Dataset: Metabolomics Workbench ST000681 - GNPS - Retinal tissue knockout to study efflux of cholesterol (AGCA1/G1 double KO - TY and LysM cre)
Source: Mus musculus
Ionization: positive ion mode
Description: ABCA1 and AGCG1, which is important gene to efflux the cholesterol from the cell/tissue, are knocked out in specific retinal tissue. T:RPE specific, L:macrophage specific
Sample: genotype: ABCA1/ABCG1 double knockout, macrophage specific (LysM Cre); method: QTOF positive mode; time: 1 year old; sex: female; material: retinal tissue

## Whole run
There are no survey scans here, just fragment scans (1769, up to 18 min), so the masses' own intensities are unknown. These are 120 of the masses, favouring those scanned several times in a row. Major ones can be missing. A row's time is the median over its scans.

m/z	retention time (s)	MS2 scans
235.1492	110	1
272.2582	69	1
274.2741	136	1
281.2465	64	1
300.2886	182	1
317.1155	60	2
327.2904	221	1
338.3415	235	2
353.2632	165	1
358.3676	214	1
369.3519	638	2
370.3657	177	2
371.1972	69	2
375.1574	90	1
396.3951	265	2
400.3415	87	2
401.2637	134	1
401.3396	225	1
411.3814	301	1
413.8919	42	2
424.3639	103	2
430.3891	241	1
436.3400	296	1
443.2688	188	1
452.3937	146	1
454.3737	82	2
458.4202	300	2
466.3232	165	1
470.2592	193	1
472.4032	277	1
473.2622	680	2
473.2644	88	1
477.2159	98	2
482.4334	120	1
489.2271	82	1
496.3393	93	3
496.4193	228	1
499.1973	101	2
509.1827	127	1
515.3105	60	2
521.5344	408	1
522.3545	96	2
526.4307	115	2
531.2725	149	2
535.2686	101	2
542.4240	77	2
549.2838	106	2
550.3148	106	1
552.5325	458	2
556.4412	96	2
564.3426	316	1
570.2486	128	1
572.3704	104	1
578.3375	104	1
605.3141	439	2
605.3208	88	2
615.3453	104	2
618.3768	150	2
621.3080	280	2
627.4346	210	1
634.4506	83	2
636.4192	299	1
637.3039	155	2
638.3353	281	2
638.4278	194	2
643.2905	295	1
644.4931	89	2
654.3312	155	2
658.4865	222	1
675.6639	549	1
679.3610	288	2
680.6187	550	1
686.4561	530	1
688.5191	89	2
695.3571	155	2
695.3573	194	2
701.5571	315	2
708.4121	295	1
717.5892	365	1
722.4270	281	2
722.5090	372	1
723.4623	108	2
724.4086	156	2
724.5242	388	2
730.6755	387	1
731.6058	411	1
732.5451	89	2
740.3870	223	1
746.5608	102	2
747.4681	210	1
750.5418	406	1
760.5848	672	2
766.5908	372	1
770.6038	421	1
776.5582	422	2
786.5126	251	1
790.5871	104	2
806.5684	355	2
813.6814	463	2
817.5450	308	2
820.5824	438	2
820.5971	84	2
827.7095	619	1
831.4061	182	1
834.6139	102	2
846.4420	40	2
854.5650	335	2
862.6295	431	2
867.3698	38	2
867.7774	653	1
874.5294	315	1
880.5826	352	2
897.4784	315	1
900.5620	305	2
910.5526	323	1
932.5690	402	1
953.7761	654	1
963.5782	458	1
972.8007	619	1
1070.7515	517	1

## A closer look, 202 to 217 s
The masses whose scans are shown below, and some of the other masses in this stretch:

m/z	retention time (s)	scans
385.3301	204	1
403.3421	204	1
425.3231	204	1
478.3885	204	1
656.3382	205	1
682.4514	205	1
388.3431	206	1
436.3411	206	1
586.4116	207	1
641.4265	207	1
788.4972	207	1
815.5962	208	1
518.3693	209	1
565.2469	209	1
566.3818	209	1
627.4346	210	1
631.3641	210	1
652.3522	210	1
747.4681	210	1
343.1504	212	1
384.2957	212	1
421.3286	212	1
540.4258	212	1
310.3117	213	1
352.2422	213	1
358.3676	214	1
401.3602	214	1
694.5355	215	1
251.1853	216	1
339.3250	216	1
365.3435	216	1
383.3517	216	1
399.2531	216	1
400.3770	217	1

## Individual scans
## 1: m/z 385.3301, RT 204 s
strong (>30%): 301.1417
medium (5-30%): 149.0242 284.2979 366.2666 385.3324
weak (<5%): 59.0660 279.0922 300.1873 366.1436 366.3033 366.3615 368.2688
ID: Tentative composition C23H45O4+. This ion alone may not settle the call. Much of the strong signal is not assigned to this ion.

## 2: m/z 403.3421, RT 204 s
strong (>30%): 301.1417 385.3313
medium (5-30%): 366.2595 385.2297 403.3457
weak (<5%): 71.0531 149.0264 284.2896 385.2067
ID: Likely formula C23H46O5 ([M+H]+, ion C23H47O5+). This scan alone may not settle the call. (p = 0.89).
Ranked candidates for C23H46O5 [M+H]+: 13% [3-hydroxy-2,2-bis(hydroxymethyl)propyl] octadecanoate, CCCCCCCCCCCCCCCCCC(=O)OCC(CO)(CO)CO; 3% CC(CCC(C(=O)OCC(CO)(CO)CO)C(C)CC(C)(C)C)CC(C)(C)C; 84% none of these
Peak formulas, by exact mass: 403.3457 = C23H47O5+ precursor; 385.3313 = C23H45O4+ loss of H2O

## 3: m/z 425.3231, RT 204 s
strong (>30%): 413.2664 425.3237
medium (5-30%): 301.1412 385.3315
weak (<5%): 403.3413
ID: Appears at about the same time as scan 2, and together they fit one molecule, C23H46O5, as [M+H]+ there and [M+Na]+ here. The ion is then C23H46NaO5+.

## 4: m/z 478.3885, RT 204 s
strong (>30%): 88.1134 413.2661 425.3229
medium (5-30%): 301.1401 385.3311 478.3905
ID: Tentative composition C29H52NO4+. This scan alone may not settle the call. Much of the strong signal is not assigned to this ion.

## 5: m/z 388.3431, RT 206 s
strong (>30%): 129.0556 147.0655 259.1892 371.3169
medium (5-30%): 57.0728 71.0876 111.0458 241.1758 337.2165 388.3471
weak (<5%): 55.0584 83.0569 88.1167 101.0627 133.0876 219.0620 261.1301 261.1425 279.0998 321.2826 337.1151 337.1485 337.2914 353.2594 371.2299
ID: [M+NH4]+ of C22H42O4; best candidate, uncertain: Di(2-ethylhexyl) adipate, CCCCC(CC)COC(=O)CCCCC(=O)OCC(CC)CCCC. This scan alone may not settle the call. (p = 0.53).
Ranked candidates for C22H42O4 [M+NH4]+: 53% Di(2-ethylhexyl) adipate, CCCCC(CC)COC(=O)CCCCC(=O)OCC(CC)CCCC; 13% Dioctyl adipate, CCCCCCCCOC(=O)CCCCC(=O)OCCCCCCCC; 34% none of these
Peak formulas, by exact mass: 388.3471 = C22H46NO4+ precursor; 371.3169 = C22H43O4+ loss of NH3; 147.0655 = C6H11O4+; 129.0556 = C6H9O3+

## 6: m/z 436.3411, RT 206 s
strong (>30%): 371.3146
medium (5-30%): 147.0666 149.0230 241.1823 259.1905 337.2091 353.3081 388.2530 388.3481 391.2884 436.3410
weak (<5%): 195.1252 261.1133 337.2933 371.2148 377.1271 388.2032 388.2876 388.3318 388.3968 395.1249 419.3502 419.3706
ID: Tentative composition C26H46NO4+. (p = 0.51).
Peak formulas, by exact mass: 436.3410 = C26H46NO4+ precursor; 371.3146 = C22H43O4+ loss of C4H3N; 353.3081 = C22H41O3+ loss of C4H5NO; 259.1905 = C14H27O4+; 149.0230 = C8H5O3+; 147.0666 = C6H11O4+

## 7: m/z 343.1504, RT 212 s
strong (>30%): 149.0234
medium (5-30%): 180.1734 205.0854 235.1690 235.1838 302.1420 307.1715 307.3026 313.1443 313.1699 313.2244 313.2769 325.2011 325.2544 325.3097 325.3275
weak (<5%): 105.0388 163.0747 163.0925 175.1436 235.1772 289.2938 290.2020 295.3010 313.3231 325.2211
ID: Tentative composition C18H24NaO5+. (p = 0.59).
Peak formulas, by exact mass: 149.0234 = C8H5O3+

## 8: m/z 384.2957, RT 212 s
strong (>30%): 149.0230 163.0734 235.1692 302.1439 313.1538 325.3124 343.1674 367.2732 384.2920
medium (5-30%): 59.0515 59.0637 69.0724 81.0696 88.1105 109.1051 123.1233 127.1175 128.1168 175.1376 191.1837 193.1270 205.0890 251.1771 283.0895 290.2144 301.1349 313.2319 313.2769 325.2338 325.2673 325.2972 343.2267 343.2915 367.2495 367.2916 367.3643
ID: Fragments with one fitting formula: 81.0696 C6H9+.

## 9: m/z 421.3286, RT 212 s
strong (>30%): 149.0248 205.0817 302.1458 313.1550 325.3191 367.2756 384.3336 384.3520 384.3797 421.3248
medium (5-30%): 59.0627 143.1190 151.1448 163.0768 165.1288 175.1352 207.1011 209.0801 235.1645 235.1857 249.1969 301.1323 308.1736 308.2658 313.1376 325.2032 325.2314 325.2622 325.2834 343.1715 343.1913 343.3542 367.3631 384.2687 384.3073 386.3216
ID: Fragments with one fitting formula: 165.1288 C11H17O+, 143.1190 C7H15N2O+.

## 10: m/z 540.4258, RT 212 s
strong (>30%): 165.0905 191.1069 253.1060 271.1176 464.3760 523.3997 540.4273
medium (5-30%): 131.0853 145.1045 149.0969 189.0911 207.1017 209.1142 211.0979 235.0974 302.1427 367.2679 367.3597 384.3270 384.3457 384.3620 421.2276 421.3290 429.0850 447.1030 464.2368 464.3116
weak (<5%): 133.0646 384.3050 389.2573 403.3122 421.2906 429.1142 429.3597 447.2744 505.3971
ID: Tentative composition C31H58NO6+. (p = 0.69).
Peak formulas, by exact mass: 540.4273 = C31H58NO6+ precursor; 523.3997 = C31H55O6+ loss of NH3; 464.3760 = C28H50NO4+ loss of C3H8O2; 429.3597 = C25H49O5+; 367.3597 = C24H47O2+; 271.1176 = C13H19O6+; 235.0974 = C13H15O4+; 211.0979 = C11H15O4+; 207.1017 = C12H15O3+; 191.1069 = C12H15O2+; 189.0911 = C12H13O2+; 165.0905 = C10H13O2+; 149.0969 = C10H13O+; 133.0646 = C9H9O+; 131.0853 = C10H11+

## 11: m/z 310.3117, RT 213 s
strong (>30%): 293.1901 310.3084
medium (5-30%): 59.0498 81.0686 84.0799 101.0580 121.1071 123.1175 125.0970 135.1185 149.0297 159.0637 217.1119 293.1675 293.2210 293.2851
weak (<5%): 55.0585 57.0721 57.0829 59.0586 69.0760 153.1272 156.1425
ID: Fragments with one fitting formula: 125.0970 C8H13O+, 123.1175 C9H15+, 59.0498 C3H7O+.

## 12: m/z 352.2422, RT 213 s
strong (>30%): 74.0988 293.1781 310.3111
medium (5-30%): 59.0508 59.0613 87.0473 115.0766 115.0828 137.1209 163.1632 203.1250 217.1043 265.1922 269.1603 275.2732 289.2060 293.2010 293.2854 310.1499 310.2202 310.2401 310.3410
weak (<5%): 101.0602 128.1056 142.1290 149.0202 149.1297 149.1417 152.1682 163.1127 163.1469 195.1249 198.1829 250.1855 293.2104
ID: Fragments with one fitting formula: 115.0766 C6H11O2+, 59.0613 C2H7N2+.

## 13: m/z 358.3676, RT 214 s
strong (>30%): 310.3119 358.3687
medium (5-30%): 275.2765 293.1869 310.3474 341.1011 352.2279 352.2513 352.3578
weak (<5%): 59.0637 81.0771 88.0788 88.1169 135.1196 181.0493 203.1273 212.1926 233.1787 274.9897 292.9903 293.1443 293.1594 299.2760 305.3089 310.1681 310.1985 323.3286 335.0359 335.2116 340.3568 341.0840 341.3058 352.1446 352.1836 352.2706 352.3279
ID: Tentative composition C22H48NO2+.

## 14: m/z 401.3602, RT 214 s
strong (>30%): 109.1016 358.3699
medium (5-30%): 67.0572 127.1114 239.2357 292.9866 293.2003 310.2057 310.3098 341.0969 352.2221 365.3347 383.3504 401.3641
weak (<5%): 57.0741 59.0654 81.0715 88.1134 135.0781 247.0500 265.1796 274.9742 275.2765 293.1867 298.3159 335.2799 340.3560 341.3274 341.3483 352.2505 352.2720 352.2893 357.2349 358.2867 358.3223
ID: Neutral losses: H2O to 383.3504. Fragments with one fitting formula: 109.1016 C8H13+.

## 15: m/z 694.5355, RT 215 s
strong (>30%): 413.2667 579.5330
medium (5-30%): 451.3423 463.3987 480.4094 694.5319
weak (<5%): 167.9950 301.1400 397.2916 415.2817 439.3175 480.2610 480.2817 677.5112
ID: Likely formula C37H73O8P ([M+NH4]+, ion C37H77NO8P+). (p = 0.91).
Peak formulas, by exact mass: 413.2667 = C19H42O7P+

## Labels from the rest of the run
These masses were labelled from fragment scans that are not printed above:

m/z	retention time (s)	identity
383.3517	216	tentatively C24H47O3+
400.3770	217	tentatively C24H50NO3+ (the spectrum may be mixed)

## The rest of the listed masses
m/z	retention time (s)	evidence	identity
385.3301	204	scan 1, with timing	probably [M+H-H2O]+ of the molecule that gives 403.3421 (C23H46O5)
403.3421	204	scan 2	probably C23H46O5 [M+H]+
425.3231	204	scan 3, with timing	probably [M+Na]+ of the molecule that gives 403.3421 (C23H46O5)
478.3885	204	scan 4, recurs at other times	tentatively C29H52NO4+ (the spectrum may be mixed) (perhaps background, or a peak's tail)
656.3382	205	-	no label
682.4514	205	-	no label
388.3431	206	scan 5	tentatively Di(2-ethylhexyl) adipate, C22H42O4 [M+NH4]+, usually a lab contaminant
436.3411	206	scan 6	tentatively C26H46NO4+
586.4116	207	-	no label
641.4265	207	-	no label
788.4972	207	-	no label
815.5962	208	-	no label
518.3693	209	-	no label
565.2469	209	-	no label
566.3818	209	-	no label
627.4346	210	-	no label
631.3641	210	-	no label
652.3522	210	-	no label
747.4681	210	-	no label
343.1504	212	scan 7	tentatively C18H24NaO5+
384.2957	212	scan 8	no label
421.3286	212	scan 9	no label
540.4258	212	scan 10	tentatively C31H58NO6+
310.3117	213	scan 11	no label
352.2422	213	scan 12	no label
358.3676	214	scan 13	tentatively C22H48NO2+
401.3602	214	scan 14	no label
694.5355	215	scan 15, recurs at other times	probably C37H73O8P [M+NH4]+ (perhaps background, or a peak's tail)
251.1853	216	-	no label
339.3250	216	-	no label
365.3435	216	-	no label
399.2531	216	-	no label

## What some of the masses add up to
- At 204 s, 3 masses probably come from one molecule, C23H46O5: 403.3421 [M+H]+, 425.3231 [M+Na]+ and 385.3301 [M+H-H2O]+.